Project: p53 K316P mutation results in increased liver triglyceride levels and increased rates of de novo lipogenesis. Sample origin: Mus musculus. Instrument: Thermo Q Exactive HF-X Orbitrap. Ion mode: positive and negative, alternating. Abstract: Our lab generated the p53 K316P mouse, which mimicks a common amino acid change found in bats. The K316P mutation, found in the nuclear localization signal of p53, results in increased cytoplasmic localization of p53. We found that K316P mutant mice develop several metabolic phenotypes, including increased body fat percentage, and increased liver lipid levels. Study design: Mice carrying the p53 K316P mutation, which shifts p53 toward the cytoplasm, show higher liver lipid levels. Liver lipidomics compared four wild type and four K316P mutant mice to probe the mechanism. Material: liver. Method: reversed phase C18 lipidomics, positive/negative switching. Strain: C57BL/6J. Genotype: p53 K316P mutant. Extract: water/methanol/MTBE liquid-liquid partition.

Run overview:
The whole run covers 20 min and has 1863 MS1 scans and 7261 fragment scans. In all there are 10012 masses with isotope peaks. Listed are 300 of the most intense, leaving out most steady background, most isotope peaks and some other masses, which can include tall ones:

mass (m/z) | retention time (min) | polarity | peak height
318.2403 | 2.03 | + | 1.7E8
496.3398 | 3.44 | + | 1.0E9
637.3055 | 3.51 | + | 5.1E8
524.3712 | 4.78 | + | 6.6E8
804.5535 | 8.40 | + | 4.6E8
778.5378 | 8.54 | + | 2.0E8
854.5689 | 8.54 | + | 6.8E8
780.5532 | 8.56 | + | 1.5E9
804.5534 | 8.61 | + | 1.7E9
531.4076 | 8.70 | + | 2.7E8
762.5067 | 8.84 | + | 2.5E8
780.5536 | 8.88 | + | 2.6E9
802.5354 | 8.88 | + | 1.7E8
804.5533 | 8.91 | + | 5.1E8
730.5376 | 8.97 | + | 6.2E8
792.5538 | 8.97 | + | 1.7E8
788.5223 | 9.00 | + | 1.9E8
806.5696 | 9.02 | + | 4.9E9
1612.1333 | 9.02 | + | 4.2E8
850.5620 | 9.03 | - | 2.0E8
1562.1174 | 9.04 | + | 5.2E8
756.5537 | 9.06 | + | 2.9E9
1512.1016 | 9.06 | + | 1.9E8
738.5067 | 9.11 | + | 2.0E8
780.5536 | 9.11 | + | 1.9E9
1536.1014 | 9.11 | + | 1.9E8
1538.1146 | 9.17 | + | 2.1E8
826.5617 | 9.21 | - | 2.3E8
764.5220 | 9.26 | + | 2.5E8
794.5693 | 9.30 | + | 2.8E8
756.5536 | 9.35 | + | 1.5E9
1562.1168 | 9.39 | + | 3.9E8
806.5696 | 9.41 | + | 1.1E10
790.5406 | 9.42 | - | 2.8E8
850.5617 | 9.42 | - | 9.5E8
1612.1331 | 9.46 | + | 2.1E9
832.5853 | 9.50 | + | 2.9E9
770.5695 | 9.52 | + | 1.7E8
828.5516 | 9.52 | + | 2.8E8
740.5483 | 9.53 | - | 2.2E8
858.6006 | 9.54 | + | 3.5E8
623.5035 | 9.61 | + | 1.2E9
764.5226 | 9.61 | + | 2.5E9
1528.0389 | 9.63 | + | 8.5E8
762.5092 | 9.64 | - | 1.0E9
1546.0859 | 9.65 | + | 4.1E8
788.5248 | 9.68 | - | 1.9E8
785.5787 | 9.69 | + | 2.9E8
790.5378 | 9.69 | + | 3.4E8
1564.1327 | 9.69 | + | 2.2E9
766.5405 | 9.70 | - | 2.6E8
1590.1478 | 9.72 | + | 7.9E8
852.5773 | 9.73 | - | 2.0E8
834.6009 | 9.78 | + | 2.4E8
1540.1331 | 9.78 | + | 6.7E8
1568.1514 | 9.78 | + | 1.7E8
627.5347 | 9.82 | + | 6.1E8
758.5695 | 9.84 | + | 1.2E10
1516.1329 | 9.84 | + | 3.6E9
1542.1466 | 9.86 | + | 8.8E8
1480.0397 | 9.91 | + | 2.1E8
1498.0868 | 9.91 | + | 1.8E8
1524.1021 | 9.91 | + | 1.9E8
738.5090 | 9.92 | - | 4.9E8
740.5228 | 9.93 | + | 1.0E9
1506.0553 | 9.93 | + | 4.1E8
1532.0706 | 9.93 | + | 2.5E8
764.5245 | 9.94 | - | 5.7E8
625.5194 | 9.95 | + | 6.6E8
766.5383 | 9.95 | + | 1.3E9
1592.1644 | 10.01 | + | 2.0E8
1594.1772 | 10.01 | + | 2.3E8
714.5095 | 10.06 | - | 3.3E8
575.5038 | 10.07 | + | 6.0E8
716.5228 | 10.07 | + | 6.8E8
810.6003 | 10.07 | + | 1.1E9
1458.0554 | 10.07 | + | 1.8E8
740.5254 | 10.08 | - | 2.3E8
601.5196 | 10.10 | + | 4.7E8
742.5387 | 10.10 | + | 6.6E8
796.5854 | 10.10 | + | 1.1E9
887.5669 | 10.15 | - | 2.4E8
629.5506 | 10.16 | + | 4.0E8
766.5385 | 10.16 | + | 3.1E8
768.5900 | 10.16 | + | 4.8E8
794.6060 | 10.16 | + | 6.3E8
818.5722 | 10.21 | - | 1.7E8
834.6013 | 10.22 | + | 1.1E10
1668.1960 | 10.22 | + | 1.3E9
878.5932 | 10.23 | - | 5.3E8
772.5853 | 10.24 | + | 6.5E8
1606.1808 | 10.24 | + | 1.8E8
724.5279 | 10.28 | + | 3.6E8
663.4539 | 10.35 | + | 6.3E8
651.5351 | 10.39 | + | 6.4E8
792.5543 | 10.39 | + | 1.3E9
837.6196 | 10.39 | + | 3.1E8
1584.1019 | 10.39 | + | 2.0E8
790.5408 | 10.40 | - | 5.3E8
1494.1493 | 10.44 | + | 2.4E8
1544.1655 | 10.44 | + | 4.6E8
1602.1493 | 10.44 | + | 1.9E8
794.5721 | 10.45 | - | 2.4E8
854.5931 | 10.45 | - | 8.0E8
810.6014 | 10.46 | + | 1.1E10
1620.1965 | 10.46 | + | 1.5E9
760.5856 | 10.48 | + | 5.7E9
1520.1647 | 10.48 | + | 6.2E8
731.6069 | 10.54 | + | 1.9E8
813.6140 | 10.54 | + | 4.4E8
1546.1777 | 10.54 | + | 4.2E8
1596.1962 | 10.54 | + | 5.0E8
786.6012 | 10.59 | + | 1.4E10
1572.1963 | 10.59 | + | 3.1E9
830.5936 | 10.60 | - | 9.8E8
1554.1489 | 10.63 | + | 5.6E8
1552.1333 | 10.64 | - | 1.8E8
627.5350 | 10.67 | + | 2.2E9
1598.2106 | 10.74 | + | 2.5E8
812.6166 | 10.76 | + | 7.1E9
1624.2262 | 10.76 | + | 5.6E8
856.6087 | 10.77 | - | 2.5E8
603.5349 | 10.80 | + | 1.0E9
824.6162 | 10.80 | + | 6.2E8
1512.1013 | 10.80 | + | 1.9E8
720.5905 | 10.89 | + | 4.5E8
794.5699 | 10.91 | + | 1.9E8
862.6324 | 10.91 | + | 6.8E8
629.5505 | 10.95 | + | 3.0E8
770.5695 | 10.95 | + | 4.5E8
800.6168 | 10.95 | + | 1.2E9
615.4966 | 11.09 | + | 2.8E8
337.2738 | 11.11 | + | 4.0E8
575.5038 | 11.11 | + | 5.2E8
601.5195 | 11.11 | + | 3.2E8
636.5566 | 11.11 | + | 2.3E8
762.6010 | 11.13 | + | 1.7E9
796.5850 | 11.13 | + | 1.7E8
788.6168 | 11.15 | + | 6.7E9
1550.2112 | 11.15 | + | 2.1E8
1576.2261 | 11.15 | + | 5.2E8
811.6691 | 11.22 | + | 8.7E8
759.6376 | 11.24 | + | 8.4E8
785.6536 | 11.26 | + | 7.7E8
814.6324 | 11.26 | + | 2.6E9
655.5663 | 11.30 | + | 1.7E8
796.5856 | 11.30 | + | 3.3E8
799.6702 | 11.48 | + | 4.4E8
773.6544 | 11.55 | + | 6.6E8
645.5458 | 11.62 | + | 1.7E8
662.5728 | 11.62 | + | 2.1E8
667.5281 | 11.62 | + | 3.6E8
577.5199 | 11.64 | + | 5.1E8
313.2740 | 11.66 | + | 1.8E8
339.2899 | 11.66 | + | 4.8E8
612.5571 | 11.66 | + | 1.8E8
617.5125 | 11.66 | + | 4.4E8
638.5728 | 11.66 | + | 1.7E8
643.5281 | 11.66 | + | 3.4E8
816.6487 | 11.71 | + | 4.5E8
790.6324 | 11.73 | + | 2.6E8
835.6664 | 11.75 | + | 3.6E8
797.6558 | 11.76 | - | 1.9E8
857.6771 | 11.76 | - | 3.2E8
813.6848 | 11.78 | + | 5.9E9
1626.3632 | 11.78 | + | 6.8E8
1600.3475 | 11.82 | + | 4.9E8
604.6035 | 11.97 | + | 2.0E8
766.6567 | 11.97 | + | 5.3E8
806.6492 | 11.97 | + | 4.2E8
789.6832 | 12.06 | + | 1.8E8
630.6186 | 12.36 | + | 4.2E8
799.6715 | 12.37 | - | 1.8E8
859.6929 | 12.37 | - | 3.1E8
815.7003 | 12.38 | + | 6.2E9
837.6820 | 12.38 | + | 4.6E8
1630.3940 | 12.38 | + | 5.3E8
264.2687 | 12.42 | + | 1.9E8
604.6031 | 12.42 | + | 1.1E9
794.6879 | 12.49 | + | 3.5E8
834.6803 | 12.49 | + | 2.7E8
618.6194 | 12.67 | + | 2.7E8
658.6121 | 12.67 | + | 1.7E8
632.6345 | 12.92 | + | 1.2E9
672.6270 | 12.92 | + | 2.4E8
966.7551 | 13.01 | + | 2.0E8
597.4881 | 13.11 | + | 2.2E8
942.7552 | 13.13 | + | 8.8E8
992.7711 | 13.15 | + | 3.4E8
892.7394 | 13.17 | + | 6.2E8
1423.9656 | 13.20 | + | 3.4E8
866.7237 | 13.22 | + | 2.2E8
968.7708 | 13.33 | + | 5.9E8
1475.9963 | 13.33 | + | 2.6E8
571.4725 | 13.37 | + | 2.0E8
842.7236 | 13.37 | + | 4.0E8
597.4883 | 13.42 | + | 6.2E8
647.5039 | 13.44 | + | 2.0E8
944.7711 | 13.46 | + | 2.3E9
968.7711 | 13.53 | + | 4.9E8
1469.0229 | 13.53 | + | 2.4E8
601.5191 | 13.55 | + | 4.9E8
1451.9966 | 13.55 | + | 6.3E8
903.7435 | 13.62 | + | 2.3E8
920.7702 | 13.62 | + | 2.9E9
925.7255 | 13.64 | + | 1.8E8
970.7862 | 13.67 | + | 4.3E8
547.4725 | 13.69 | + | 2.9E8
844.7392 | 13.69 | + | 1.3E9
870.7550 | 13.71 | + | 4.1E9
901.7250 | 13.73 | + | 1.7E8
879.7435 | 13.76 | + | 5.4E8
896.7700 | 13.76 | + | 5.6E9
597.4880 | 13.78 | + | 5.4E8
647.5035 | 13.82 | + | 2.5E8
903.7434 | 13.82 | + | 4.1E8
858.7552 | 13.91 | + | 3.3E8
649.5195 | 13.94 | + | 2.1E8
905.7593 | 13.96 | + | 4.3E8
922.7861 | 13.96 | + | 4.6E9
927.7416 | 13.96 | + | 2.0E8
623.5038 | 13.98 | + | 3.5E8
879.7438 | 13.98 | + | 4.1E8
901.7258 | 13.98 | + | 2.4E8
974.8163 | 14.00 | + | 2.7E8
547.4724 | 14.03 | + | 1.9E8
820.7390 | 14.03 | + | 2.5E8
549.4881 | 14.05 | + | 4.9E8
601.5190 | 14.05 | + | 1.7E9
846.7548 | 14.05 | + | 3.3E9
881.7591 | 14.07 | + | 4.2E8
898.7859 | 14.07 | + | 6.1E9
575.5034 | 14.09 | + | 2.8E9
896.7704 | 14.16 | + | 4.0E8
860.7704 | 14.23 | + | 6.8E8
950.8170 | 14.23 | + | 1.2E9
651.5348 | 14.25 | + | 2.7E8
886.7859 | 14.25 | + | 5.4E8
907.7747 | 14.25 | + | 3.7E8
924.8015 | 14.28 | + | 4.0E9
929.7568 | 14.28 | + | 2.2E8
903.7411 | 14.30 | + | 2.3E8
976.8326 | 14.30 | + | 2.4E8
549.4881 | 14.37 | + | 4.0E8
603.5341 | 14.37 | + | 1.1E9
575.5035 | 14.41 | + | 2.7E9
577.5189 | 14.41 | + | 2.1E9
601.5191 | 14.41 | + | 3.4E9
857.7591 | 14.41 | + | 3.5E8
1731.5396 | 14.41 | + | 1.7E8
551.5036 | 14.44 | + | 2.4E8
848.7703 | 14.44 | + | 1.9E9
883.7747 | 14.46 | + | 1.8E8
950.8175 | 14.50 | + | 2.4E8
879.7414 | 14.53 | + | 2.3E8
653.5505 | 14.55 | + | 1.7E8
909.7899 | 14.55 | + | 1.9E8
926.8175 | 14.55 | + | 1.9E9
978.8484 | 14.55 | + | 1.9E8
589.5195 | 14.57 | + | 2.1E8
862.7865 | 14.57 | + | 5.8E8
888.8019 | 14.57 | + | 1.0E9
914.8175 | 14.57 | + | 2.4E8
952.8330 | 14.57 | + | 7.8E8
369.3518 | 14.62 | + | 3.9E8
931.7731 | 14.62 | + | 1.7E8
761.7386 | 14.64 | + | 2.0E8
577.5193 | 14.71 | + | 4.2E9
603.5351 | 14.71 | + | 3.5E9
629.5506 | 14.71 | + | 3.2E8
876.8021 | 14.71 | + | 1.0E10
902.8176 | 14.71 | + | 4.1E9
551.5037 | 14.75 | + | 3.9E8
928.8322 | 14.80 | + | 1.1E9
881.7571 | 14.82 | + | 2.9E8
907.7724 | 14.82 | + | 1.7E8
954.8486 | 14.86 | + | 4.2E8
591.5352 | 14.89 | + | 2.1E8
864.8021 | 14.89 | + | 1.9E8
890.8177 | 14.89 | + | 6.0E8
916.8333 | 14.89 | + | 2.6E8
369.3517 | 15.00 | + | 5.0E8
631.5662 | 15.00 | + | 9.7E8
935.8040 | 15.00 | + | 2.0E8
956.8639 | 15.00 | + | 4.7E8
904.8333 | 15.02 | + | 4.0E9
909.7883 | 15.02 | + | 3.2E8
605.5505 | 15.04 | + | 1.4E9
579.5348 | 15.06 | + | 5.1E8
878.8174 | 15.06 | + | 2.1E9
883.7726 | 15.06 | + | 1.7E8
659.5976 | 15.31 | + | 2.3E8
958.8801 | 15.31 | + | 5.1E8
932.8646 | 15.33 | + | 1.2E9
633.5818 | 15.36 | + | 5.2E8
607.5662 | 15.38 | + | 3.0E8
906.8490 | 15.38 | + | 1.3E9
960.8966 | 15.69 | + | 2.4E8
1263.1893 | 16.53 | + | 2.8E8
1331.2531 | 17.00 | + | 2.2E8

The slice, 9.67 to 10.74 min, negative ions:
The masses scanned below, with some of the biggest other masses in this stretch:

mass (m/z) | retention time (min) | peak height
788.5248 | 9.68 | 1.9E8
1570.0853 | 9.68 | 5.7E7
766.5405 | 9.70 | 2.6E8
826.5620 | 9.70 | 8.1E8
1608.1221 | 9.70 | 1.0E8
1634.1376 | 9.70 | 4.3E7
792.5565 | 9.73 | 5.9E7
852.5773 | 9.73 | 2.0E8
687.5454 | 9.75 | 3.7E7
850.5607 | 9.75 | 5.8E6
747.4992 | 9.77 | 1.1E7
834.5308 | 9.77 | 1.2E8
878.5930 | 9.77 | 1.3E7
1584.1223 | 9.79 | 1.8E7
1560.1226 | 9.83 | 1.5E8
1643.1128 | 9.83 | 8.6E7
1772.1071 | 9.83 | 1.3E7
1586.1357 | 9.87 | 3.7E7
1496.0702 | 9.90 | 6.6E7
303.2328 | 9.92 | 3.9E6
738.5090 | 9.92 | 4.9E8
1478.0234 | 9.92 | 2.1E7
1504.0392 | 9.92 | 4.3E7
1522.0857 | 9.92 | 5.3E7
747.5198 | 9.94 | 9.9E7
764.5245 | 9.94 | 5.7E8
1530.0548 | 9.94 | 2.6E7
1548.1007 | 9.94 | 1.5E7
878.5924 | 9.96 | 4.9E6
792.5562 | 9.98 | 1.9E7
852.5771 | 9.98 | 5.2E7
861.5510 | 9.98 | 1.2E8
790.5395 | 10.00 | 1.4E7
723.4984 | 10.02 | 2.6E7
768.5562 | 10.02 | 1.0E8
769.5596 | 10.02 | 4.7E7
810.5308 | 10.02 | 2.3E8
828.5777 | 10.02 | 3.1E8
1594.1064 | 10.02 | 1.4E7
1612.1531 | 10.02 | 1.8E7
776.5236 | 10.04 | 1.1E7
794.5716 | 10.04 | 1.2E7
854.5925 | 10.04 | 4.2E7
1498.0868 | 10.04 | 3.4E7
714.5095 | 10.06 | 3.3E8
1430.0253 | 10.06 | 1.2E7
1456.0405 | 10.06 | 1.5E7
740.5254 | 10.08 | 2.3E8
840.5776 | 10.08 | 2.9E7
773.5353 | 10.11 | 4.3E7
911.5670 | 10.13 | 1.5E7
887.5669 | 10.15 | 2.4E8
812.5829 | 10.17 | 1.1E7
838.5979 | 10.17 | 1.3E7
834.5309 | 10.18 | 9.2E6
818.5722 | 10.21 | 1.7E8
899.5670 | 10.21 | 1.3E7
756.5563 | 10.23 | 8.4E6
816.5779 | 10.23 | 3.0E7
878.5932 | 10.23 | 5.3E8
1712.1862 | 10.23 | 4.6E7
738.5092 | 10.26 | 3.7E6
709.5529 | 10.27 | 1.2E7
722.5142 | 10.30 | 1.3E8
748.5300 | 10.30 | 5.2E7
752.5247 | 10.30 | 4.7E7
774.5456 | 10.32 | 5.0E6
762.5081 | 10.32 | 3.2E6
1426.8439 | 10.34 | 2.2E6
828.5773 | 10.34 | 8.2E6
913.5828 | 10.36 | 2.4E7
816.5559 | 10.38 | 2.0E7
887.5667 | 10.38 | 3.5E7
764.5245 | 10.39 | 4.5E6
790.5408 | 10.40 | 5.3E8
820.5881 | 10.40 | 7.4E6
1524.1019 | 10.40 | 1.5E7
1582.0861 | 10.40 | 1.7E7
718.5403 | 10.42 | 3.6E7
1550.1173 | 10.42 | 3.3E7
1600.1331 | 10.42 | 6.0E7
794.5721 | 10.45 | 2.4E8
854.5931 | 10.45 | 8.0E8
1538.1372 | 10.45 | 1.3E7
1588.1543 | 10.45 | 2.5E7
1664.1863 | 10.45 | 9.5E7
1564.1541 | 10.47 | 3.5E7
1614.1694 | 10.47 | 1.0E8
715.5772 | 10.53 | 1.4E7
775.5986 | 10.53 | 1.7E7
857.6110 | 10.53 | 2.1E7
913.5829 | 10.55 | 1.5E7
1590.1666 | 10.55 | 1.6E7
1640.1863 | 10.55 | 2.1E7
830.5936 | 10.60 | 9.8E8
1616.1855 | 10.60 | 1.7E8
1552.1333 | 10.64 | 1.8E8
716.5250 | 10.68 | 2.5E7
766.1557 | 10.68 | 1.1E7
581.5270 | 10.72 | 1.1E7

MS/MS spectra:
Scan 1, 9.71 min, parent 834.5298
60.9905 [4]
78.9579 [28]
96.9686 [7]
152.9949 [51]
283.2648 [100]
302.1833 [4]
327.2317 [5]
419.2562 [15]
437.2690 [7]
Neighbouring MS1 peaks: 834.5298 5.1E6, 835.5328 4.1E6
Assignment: Best ion formula, uncertain: C46H77NO10P-. This ion alone may not settle the call. (p = 0.82).
Annotated peaks:
  437.2690 C21H42O7P-
  327.2317 C15H36O5P-
  283.2648 C18H35O2-

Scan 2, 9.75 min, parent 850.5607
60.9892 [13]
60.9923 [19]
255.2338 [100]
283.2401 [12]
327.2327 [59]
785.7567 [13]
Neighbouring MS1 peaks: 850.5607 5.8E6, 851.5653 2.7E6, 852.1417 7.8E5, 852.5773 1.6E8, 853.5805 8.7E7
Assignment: Probably PC 38:6, C46H80NO8P, as [M+HCOO]-. (p = 0.71).
Annotated peaks:
  255.2338 C16H31O2-

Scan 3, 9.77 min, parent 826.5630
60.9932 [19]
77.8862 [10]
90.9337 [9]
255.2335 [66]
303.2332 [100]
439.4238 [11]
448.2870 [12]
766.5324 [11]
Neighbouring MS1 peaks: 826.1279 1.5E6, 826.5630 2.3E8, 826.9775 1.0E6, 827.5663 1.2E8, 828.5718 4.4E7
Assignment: C45H81NO10P-; most likely C44H80NO8P as [M+HCOO]-. No structure assigned. (p = 0.87). Class: Glycerophospholipids.
Annotated peaks:
  303.2332 C20H31O2-
  255.2335 C16H31O2-
  60.9932 CHO3-

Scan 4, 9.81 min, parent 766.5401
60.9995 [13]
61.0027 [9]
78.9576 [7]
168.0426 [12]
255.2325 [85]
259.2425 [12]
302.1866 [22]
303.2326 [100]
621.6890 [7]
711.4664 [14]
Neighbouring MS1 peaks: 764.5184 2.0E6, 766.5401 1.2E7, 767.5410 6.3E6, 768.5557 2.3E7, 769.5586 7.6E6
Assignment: Ion formula C43H77NO8P-; adduct and structure open. This ion alone may not settle the call.

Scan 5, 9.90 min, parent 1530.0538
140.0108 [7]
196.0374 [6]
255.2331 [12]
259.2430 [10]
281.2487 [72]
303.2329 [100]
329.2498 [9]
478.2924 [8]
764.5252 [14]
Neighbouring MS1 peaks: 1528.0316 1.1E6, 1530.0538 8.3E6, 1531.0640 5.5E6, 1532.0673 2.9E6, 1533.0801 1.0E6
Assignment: Lipid PE 38:5 (C43H76NO8P, [2M-H]-); chains and positions are not fixed. This ion alone may not settle the call. (p = 0.92).
Annotated peaks:
  303.2329 C20H31O2-
  281.2487 C18H33O2-
  259.2430 C19H31-
  255.2331 C16H31O2-

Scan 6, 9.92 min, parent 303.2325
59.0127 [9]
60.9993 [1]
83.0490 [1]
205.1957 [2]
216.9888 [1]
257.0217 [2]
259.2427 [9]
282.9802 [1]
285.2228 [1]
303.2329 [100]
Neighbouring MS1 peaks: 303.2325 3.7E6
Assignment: Comes out with scan 5, whose fragments include this mass, so it may be a piece broken off in the ion source. From this scan alone: Best ion formula, uncertain: C20H31O2-. May be an in-source fragment.

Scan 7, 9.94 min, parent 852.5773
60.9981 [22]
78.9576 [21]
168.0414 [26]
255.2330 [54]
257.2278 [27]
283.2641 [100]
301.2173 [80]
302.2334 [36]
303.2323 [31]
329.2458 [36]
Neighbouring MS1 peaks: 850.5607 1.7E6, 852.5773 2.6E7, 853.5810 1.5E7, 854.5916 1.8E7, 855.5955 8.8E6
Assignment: Best ion formula, uncertain: C47H83NO10P-. This ion alone may not settle the call. (p = 0.54).
Annotated peaks:
  302.2334 C16H32NO4-
  301.2173 C20H29O2-
  283.2641 C18H35O2-
  257.2278 C19H29-
  255.2330 C16H31O2-

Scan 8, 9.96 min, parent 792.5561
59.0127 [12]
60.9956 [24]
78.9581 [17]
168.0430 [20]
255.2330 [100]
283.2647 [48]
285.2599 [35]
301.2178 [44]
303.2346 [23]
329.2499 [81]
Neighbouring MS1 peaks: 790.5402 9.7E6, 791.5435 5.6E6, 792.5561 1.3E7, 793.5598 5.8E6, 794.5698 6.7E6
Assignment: C45H79NO8P-; most likely C45H80NO8P as [M-H]-. No structure assigned. (p = 0.80). Class: Glycerophospholipids.
Annotated peaks:
  329.2499 C22H33O2-
  303.2346 C20H31O2-
  301.2178 C20H29O2-
  285.2599 C21H33-
  283.2647 C18H35O2-
  255.2330 C16H31O2-
  168.0430 C4H11NO4P-

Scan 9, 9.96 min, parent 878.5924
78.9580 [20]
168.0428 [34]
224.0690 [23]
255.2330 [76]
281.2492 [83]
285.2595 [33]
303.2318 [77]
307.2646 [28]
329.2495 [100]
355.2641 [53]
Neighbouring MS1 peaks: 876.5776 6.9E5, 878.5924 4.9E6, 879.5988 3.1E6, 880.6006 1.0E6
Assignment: C49H85NO10P-; most likely C48H84NO8P as [M+HCOO]-. No structure assigned. (p = 0.86). Class: Glycerophospholipids. A better scan would help confirm this.
Annotated peaks:
  329.2495 C22H33O2-
  307.2646 C20H35O2-
  285.2595 C21H33-
  281.2492 C18H33O2-
  255.2330 C16H31O2-
  224.0690 C11H12O5-•
  168.0428 C4H11NO4P-

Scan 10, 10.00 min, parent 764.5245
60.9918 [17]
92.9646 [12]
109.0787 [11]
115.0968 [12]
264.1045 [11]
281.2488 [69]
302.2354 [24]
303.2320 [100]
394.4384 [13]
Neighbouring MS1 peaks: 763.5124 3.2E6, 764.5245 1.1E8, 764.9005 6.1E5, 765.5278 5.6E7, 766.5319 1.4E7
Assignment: Ion formula C43H75NO8P-; adduct and structure open. A better scan would help confirm this.

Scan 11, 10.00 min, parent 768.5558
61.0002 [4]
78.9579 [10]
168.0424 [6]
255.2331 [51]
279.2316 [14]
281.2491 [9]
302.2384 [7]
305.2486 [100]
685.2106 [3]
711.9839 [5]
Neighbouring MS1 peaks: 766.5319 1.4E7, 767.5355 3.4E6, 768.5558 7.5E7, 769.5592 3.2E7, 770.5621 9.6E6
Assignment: Lipid PE 38:3 (C43H80NO8P, [M-H]-); chains and positions are not fixed. A better scan would help confirm this. (p = 0.90).
Annotated peaks:
  305.2486 C20H33O2-
  281.2491 C18H33O2-
  255.2331 C16H31O2-

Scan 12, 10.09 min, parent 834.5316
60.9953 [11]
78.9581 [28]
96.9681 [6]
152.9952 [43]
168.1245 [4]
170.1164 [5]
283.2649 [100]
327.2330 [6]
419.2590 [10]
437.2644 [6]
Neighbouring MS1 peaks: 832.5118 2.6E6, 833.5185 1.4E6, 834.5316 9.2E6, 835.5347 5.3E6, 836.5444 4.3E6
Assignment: Best ion formula, uncertain: C46H77NO10P-. This ion alone may not settle the call. (p = 0.71).
Annotated peaks:
  283.2649 C18H35O2-

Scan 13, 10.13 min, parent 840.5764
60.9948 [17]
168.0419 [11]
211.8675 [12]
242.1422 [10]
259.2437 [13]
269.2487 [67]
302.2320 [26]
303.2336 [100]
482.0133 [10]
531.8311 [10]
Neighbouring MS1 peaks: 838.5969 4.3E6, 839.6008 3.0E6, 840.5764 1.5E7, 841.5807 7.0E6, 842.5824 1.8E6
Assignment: Best ion formula, uncertain: C46H83NO10P-. This ion alone may not settle the call. (p = 0.74).
Annotated peaks:
  303.2336 C20H31O2-
  269.2487 C17H33O2-
  259.2437 C19H31-

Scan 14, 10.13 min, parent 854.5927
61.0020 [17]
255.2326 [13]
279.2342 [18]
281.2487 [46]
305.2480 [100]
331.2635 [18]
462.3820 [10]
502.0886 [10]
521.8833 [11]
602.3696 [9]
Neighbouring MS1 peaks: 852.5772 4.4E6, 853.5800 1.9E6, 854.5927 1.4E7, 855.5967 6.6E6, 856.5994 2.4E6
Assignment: Best ion formula, uncertain: C47H85NO10P-. This ion alone may not settle the call.

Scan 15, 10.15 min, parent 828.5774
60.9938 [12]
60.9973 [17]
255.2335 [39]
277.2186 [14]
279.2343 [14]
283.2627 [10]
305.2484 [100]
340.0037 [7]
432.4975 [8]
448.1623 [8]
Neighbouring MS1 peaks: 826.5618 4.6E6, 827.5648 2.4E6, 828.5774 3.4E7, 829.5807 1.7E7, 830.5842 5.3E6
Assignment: C45H83NO10P-; most likely C44H82NO8P as [M+HCOO]-. No structure assigned. (p = 0.84). Class: Glycerophospholipids.
Annotated peaks:
  305.2484 C20H33O2-
  279.2343 C18H31O2-
  277.2186 C18H29O2-
  255.2335 C16H31O2-
  60.9938 CHO3-

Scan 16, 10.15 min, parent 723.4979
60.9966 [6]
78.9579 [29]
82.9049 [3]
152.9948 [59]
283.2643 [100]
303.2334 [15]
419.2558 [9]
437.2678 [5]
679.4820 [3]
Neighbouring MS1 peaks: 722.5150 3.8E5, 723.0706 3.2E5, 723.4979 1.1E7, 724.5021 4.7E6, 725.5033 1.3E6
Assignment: C41H72O8P-; most likely C41H73O8P as [M-H]-. No structure assigned. (p = 0.98). Class: Glycerophospholipids.
Annotated peaks:
  437.2678 C21H42O7P-
  303.2334 C20H31O2-
  283.2643 C18H35O2-

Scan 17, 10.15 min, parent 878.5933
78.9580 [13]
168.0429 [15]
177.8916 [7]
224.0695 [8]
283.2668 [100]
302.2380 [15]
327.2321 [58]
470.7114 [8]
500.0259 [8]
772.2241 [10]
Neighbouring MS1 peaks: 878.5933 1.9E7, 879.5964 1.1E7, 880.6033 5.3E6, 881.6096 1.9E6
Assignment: Best ion formula, uncertain: C49H85NO10P-. This ion alone may not settle the call.

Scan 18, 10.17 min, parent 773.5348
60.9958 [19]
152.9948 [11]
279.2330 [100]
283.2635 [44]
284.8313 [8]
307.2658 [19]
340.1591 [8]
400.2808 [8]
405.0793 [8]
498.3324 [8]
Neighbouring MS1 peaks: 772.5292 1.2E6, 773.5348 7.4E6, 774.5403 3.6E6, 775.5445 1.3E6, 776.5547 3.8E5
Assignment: C42H78O10P-; most likely C42H79O10P as [M-H]-. No structure assigned. (p = 1.00).
Annotated peaks:
  307.2658 C20H35O2-
  279.2330 C18H31O2-

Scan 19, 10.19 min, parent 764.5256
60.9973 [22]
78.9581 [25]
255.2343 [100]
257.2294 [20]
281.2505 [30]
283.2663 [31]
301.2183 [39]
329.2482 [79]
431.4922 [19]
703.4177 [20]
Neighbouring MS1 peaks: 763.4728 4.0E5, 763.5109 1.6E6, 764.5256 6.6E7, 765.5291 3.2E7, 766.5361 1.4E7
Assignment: C43H75NO8P-; most likely C43H76NO8P as [M-H]-. No structure assigned. (p = 1.00). Class: Glycerophospholipids.
Annotated peaks:
  301.2183 C20H29O2-
  283.2663 C18H35O2-
  281.2505 C18H33O2-
  257.2294 C19H29-
  255.2343 C16H31O2-

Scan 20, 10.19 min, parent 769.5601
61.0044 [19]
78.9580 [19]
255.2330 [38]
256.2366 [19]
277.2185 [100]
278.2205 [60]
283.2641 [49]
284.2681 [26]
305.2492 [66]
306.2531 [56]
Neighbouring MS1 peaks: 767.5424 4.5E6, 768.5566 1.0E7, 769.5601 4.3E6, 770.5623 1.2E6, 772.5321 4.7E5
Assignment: [M-H]- of C43H80NO8P; a weak lead is PE-NMe2(16:0/20:3(5Z,8Z,11Z)), CCCCCCCCC=CCC=CCC=CCCCC(=O)OC(COC(=O)CCCCCCCCCCCCCCC)COP(=O)(O)OCCN(C)C or something close to it. The selected precursor is its M+1 isotope peak. (p = 0.52)

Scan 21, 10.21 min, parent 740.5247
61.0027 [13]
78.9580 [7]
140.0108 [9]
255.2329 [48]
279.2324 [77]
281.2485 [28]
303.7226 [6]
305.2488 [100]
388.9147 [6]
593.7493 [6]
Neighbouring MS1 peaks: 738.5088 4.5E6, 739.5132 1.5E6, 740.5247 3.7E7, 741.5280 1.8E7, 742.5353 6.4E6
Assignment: C41H75NO8P-; most likely C41H76NO8P as [M-H]-. No structure assigned. A better scan would help confirm this. (p = 0.93).
Annotated peaks:
  305.2488 C20H33O2-
  281.2485 C18H33O2-
  255.2329 C16H31O2-

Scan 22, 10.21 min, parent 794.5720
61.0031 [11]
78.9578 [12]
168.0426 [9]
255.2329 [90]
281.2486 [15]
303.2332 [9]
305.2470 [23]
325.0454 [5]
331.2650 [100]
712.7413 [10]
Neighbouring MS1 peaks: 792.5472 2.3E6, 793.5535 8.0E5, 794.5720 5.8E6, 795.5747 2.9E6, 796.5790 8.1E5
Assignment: C45H81NO8P-; most likely C45H82NO8P as [M-H]-. No structure assigned. (p = 0.97). Class: Glycerophospholipids.
Chance of each structure for C45H82NO8P [M-H]-:
  PE-NMe2(16:0/22:4(7Z,10Z,13Z,16Z)), CCCCCC=CCC=CCC=CCC=CCCCCCC(=O)OC(COC(=O)CCCCCCCCCCCCCCC)COP(=O)(O)OCCN(C)C: 0.17
  PE-NMe2(22:4(7Z,10Z,13Z,16Z)/16:0), CCCCCC=CCC=CCC=CCC=CCCCCCC(=O)OCC(COP(=O)(O)OCCN(C)C)OC(=O)CCCCCCCCCCCCCCC: 0.11
  PE-NMe2(20:3(8Z,11Z,14Z)/18:1(9Z)), CCCCCC=CCC=CCC=CCCCCCCC(=O)OCC(COP(=O)(O)OCCN(C)C)OC(=O)CCCCCCCC=CCCCCCCCC: 0.05
  something else: 0.67
Annotated peaks:
  331.2650 C22H35O2-
  303.2332 C20H31O2-
  281.2486 C18H33O2-
  255.2329 C16H31O2-

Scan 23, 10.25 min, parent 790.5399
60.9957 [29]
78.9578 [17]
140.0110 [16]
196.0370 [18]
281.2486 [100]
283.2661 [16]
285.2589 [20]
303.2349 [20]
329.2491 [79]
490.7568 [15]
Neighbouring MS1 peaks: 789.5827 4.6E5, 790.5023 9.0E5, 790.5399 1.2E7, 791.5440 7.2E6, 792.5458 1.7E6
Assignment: Lipid: PE 18:1_22:5 (C45H78NO8P, [M-H]-).
Annotated peaks:
  329.2491 C22H33O2-
  303.2349 C20H31O2-
  285.2589 C21H33-
  283.2661 C18H35O2-
  281.2486 C18H33O2-

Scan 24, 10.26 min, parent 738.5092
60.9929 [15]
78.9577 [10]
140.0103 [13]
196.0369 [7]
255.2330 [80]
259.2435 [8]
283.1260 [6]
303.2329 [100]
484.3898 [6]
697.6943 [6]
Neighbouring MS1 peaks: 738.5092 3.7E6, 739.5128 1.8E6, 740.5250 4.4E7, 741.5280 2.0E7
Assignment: C41H73NO8P-; most likely C41H74NO8P as [M-H]-. No structure assigned. (p = 0.97). Class: Glycerophospholipids.
Annotated peaks:
  303.2329 C20H31O2-
  259.2435 C19H31-
  255.2330 C16H31O2-
  60.9929 CHO3-

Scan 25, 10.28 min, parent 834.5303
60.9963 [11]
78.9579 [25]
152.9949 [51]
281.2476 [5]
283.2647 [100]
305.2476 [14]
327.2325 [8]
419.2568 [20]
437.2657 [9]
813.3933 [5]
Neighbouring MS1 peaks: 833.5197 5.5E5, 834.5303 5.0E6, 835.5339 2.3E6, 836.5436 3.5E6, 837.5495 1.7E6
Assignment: Best ion formula, uncertain: C46H77NO10P-. The call may need more than this one scan. (p = 0.74).
Annotated peaks:
  419.2568 C21H40O6P-
  327.2325 C15H36O5P-
  283.2647 C18H35O2-

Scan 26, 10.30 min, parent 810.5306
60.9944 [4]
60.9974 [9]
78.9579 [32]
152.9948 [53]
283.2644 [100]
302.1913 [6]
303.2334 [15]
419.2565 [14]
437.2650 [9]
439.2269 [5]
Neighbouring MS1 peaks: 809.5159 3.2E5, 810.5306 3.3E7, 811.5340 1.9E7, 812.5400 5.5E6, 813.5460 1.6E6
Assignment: Ion formula C44H77NO10P-; adduct and structure open. (p = 0.96). Class: Glycerophospholipids.
Annotated peaks:
  439.2269 C23H36O6P-
  419.2565 C21H40O6P-
  303.2334 C20H31O2-
  283.2644 C18H35O2-

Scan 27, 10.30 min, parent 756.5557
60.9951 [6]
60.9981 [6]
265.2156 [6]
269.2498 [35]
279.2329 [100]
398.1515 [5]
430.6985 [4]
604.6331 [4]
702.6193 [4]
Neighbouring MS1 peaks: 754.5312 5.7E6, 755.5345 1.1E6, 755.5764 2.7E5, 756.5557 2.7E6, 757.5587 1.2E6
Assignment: Ion formula C42H79NO8P-; adduct and structure open. (p = 0.99). Class: Glycerophospholipids.
Annotated peaks:
  279.2329 C18H31O2-
  269.2498 C17H33O2-

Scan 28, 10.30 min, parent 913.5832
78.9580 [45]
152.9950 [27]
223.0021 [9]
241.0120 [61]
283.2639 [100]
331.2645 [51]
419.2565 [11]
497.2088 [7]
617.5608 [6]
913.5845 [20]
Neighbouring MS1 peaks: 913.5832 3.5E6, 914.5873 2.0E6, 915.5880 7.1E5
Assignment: Level 3: PI 18:0_22:4 | C49H87O13P | [M-H]-.
Annotated peaks:
  913.5845 precursor
  419.2565 C21H40O6P-
  331.2645 C22H35O2-
  241.0120 C6H10O8P-
  223.0021 C6H8O7P-

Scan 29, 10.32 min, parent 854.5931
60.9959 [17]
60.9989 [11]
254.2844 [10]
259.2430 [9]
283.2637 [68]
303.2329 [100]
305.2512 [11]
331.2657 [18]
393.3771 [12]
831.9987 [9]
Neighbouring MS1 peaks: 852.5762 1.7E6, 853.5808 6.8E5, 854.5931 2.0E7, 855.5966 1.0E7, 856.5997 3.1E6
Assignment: Lipid PC 38:4 (C46H84NO8P, [M+HCOO]-); chains and positions are not fixed. A better scan would help confirm this. (p = 0.91).
Annotated peaks:
  331.2657 C22H35O2-
  303.2329 C20H31O2-
  259.2430 C19H31-

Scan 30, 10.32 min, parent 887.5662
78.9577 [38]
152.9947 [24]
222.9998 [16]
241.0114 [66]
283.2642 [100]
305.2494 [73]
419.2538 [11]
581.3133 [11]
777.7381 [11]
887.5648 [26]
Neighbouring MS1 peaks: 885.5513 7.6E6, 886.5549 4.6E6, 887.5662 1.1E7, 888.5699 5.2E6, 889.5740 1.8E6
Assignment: Level 3: PI 18:0_20:3 | C47H85O13P | [M-H]-.
Annotated peaks:
  887.5648 precursor
  581.3133 C27H50O11P-
  305.2494 C20H33O2-
  283.2642 C18H35O2-

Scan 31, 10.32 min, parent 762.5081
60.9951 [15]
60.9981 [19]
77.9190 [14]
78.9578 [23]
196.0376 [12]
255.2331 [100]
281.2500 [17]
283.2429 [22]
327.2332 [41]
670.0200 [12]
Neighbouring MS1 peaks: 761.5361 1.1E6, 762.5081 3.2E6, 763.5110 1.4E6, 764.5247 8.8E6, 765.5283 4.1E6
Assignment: Fragments are those of a phosphatidylethanolamine. Mass fits PE 16:0_22:6, C43H74NO8P, as [M-H]-.
Annotated peaks:
  327.2332 C22H31O2-
  283.2429 C21H31-
  281.2500 C18H33O2-
  255.2331 C16H31O2-
  196.0376 C9H8O5-•

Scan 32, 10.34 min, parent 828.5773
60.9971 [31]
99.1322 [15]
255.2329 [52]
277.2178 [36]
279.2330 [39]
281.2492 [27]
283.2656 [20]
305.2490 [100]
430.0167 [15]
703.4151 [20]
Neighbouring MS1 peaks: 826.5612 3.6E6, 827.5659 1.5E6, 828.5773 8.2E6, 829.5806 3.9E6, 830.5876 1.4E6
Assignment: C45H83NO10P-; most likely C44H82NO8P as [M+HCOO]-. No structure assigned. (p = 0.82). Class: Glycerophospholipids.
Annotated peaks:
  305.2490 C20H33O2-
  283.2656 C18H35O2-
  281.2492 C18H33O2-
  279.2330 C18H31O2-
  277.2178 C18H29O2-
  255.2329 C16H31O2-

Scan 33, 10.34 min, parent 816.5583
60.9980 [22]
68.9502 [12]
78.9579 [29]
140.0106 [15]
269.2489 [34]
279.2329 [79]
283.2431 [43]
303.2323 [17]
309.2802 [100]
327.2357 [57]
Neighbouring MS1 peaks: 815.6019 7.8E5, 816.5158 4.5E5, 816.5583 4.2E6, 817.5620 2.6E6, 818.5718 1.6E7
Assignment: Ion formula C47H79NO8P-; adduct and structure open. (p = 0.97). Class: Glycerophospholipids. A better scan would help confirm this.
Annotated peaks:
  309.2802 C20H37O2-
  283.2431 C21H31-
  279.2329 C18H31O2-
  269.2489 C17H33O2-

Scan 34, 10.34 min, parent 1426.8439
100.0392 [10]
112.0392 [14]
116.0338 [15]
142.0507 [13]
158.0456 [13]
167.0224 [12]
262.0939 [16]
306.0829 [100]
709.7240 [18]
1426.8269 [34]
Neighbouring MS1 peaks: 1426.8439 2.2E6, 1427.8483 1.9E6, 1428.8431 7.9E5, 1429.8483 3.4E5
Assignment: C69H124N3O27-; most likely C69H125N3O27 as [M-H]-. No structure assigned. (p = 0.83). Class: Sphingolipids. A better scan would help confirm this.
Chance of each structure for C69H125N3O27 [M-H]-:
  CCCCCCCCCCCCCC=CC(O)C(COC1OC(CO)C(OC2OC(CO)C(OC3OC(CO)C(O)C(O)C3NC(C)=O)C(OC3(C(=O)O)CC(O)C(NC(=O)CO)C(C(O)C(O)CO)O3)C2O)C(O)C1O)NC(=O)CCCCCCCCCCCCCCCCCCC: 0.21
  something else: 0.79
Annotated peaks:
  306.0829 C11H16NO9-
  262.0939 C10H16NO7-
  167.0224 C7H5NO4-•
  158.0456 C6H8NO4-
  142.0507 C6H8NO3-

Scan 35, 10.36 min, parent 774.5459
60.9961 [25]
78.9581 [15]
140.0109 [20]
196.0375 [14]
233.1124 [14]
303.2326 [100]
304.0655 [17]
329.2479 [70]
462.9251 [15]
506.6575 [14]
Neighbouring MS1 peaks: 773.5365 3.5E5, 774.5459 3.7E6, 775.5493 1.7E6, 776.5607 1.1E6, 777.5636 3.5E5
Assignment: Ion formula C45H77NO7P-; adduct and structure open.

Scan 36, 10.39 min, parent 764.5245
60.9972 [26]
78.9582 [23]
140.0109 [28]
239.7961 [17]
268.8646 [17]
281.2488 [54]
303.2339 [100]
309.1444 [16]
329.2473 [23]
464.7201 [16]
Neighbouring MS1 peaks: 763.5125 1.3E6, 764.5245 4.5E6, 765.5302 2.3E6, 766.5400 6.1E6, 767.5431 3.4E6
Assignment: phosphatidylethanolamine; PE 18:1_20:4; C43H76NO8P; [M-H]-.
Annotated peaks:
  303.2339 C20H31O2-
  281.2488 C18H33O2-

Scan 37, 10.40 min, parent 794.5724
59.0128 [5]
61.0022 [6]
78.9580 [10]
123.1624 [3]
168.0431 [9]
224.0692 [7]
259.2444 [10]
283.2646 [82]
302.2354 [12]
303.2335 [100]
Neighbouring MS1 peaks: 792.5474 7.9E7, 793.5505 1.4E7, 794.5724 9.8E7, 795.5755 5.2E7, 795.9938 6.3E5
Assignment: C45H81NO8P-; most likely C45H82NO8P as [M-H]-. No structure assigned. (p = 0.96). Class: Glycerophospholipids.
Annotated peaks:
  303.2335 C20H31O2-
  302.2354 C16H32NO4-
  283.2646 C18H35O2-
  259.2444 C19H31-
  224.0692 C7H15NO5P-
  168.0431 C4H11NO4P-

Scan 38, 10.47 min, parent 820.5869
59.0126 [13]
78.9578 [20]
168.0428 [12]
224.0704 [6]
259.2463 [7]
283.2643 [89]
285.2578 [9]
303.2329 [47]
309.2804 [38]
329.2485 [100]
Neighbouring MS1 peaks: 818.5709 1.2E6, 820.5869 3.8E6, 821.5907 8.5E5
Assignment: C47H83NO8P-; most likely C47H84NO8P as [M-H]-. No structure assigned. (p = 0.92). Class: Glycerophospholipids.
Chance of each structure for C47H84NO8P [M-H]-:
  CCC=CCC=CCC=CCC=CCCCCCCC(=O)OCC(COP(=O)(O)OCCN(C)C)OC(=O)CCCCCCCCCC=CCCCCCCCC: 0.24
  CCCCCC=CCC=CCC=CCC=CCC=CCCC(=O)OCC(COP(=O)(O)OCCN(C)C)OC(=O)CCCCCCCCCCCCCCCCC: 0.04
  something else: 0.72
Annotated peaks:
  329.2485 C22H33O2-
  309.2804 C20H37O2-
  303.2329 C20H31O2-
  283.2643 C18H35O2-
  224.0704 C7H15NO5P-
  168.0428 C4H11NO4P-

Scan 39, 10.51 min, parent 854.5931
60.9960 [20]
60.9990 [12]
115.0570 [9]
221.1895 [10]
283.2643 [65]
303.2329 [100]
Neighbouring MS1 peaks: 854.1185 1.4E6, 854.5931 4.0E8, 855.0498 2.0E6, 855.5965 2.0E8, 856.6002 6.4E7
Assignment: C47H85NO10P-; most likely C46H84NO8P as [M+HCOO]-. No structure assigned. (p = 0.81). Class: Glycerophospholipids.
Annotated peaks:
  303.2329 C20H31O2-
  283.2643 C18H35O2-

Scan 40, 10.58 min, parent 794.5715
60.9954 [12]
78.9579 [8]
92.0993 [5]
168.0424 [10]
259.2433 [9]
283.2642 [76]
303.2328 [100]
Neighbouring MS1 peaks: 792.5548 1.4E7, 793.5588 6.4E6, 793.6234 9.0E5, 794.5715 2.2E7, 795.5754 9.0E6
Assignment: C45H81NO8P-; most likely C45H82NO8P as [M-H]-. No structure assigned. (p = 0.96). Class: Glycerophospholipids.
Annotated peaks:
  303.2328 C20H31O2-
  283.2642 C18H35O2-
  259.2433 C19H31-

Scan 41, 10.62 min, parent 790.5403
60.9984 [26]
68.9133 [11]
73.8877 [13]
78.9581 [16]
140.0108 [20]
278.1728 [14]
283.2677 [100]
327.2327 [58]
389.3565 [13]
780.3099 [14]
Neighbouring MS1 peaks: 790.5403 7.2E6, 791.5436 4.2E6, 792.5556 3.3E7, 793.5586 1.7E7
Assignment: Best ion formula, uncertain: C45H77NO8P-. A better scan would help confirm this. Much of the strong signal is not assigned to this ion.

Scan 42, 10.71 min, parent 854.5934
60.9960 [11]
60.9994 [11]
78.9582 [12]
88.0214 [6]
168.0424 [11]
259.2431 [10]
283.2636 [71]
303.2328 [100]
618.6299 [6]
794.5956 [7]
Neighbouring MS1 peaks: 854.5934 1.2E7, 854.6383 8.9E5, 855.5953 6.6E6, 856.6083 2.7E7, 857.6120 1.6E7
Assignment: C47H85NO10P-; most likely C46H84NO8P as [M+HCOO]-. No structure assigned. (p = 0.76). Class: Glycerophospholipids. A better scan would help confirm this.
Annotated peaks:
  303.2328 C20H31O2-
  259.2431 C19H31-
  168.0424 C8H8O4-•

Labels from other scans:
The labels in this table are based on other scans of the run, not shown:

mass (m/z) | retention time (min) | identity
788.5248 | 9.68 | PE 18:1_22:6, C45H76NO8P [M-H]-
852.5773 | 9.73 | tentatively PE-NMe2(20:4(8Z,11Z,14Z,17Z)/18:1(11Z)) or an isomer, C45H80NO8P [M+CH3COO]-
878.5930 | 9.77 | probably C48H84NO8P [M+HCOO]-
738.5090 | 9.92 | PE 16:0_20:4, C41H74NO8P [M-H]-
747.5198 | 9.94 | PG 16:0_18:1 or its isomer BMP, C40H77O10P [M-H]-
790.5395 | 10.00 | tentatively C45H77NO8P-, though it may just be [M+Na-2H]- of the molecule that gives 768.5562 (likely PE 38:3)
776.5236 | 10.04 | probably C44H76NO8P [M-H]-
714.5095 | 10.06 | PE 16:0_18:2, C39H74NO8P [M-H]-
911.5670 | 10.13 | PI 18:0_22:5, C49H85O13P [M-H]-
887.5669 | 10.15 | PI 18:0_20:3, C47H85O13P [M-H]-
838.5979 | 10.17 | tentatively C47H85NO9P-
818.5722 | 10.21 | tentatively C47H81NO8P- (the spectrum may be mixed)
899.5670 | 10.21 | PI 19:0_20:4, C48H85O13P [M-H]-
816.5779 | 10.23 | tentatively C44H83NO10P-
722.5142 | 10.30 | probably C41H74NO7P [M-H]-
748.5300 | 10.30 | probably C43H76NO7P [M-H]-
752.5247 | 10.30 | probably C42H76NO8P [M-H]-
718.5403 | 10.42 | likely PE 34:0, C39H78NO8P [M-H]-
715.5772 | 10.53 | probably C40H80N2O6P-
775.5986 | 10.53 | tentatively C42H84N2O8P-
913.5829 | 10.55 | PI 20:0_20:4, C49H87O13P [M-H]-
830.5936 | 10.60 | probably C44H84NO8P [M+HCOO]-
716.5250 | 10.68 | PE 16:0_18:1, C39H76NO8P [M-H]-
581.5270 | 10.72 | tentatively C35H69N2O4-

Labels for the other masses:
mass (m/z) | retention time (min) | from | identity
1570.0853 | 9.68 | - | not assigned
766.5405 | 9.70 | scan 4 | probably C43H77NO8P-
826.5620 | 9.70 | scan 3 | probably C44H80NO8P [M+HCOO]-
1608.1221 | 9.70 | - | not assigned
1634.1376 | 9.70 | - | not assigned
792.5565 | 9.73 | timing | probably [M-H]- of the molecule that gives 852.5773 (tentatively PE-NMe2(20:4(8Z,11Z,14Z,17Z)/18:1(11Z)) or an isomer)
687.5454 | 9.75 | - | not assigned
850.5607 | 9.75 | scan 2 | likely PC 38:6, C46H80NO8P [M+HCOO]-
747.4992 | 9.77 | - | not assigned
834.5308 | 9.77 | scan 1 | tentatively C46H77NO10P-
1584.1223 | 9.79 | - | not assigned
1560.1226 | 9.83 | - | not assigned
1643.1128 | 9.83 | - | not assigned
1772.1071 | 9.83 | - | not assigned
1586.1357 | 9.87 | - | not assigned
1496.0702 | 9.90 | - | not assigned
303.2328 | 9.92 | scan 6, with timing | C20H31O2-, probably an in-source fragment of the molecule that gives 1530.0548 (likely PE 38:5)
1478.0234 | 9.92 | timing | probably [2M-H]- of the molecule that gives 738.5090 (PE 16:0_20:4)
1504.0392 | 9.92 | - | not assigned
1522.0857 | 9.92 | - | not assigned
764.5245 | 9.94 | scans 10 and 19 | probably C43H76NO8P [M-H]-
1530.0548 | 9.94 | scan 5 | likely PE 38:5, C43H76NO8P [2M-H]-
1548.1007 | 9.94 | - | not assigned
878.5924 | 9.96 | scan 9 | probably C48H84NO8P [M+HCOO]-
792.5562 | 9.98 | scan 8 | probably C45H80NO8P [M-H]-
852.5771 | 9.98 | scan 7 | tentatively C47H83NO10P-
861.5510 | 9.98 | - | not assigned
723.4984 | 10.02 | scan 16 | probably C41H73O8P [M-H]-
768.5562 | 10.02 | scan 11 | likely PE 38:3, C43H80NO8P [M-H]-
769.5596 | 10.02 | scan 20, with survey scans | probably an isotope peak of 768.5562
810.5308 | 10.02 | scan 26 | C44H77NO10P-
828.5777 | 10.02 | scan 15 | probably C44H82NO8P [M+HCOO]-
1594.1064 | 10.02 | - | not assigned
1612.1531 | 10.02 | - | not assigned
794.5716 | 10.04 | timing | probably [M-H]- of the molecule that gives 854.5925 (tentatively C45H82NO8P)
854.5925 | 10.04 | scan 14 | tentatively C47H85NO10P-, which with 794.5716 and 840.5776 fits [M+CH3COO]- of C45H82NO8P
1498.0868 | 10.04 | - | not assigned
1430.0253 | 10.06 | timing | probably [2M-H]- of the molecule that gives 714.5095 (PE 16:0_18:2)
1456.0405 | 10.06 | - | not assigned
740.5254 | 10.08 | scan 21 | probably C41H76NO8P [M-H]-
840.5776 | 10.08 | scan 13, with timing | probably [M+HCOO]- of the molecule that gives 854.5925 (tentatively C45H82NO8P)
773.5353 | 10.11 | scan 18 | probably C42H79O10P [M-H]-
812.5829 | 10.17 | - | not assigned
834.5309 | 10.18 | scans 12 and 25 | tentatively C46H77NO10P-
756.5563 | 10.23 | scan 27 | C42H79NO8P-
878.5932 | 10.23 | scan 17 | tentatively C49H85NO10P-
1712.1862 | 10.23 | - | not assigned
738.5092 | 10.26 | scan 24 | probably C41H74NO8P [M-H]-
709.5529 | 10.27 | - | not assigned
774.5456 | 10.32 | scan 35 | probably C45H77NO7P-
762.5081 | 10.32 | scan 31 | PE 16:0_22:6, C43H74NO8P [M-H]-
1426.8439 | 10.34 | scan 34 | probably C69H125N3O27 [M-H]-
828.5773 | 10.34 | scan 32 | probably C44H82NO8P [M+HCOO]-
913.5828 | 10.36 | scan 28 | PI 18:0_22:4, C49H87O13P [M-H]-
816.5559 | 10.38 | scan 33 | probably C47H79NO8P-
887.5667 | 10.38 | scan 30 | PI 18:0_20:3, C47H85O13P [M-H]-
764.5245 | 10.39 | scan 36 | PE 18:1_20:4, C43H76NO8P [M-H]-
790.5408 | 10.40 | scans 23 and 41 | PE 18:1_22:5, C45H78NO8P [M-H]-
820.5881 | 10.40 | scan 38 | probably C47H84NO8P [M-H]-
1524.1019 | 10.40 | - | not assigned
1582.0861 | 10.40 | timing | probably [2M-H]- of the molecule that gives 790.5408 (PE 18:1_22:5)
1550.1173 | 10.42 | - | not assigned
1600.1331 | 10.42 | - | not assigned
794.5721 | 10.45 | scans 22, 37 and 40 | probably C45H82NO8P [M-H]-
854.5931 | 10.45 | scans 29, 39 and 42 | likely PC 38:4, C46H84NO8P [M+HCOO]-
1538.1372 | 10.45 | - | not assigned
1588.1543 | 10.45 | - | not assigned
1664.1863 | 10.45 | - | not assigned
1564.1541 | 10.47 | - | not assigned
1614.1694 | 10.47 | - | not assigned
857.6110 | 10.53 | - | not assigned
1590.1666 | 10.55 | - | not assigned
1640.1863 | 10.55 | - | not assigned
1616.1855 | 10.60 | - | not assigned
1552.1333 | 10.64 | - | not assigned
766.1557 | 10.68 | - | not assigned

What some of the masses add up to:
- At 9.73 min, 2 masses probably come from one molecule, tentatively PE-NMe2(20:4(8Z,11Z,14Z,17Z)/18:1(11Z)) or an isomer (C45H80NO8P): 852.5773 [M+CH3COO]- and 792.5565 [M-H]-.
- At 9.92 min, 2 masses probably come from one molecule, PE 16:0_20:4 (C41H74NO8P): 738.5090 [M-H]- and 1478.0234 [2M-H]-.
- At 9.94 min, 2 masses probably come from one molecule, likely PE 38:5 (C43H76NO8P): 1530.0548 [2M-H]- and 303.2328 fragment.
- At 10.04 min, 3 masses probably come from one molecule, C45H82NO8P: 854.5925 [M+CH3COO]-, 794.5716 [M-H]- and 840.5776 [M+HCOO]-.
- At 10.06 min, 2 masses probably come from one molecule, PE 16:0_18:2 (C39H74NO8P): 714.5095 [M-H]- and 1430.0253 [2M-H]-.
- At 10.40 min, 2 masses probably come from one molecule, PE 18:1_22:5 (C45H78NO8P): 790.5408 [M-H]- and 1582.0861 [2M-H]-.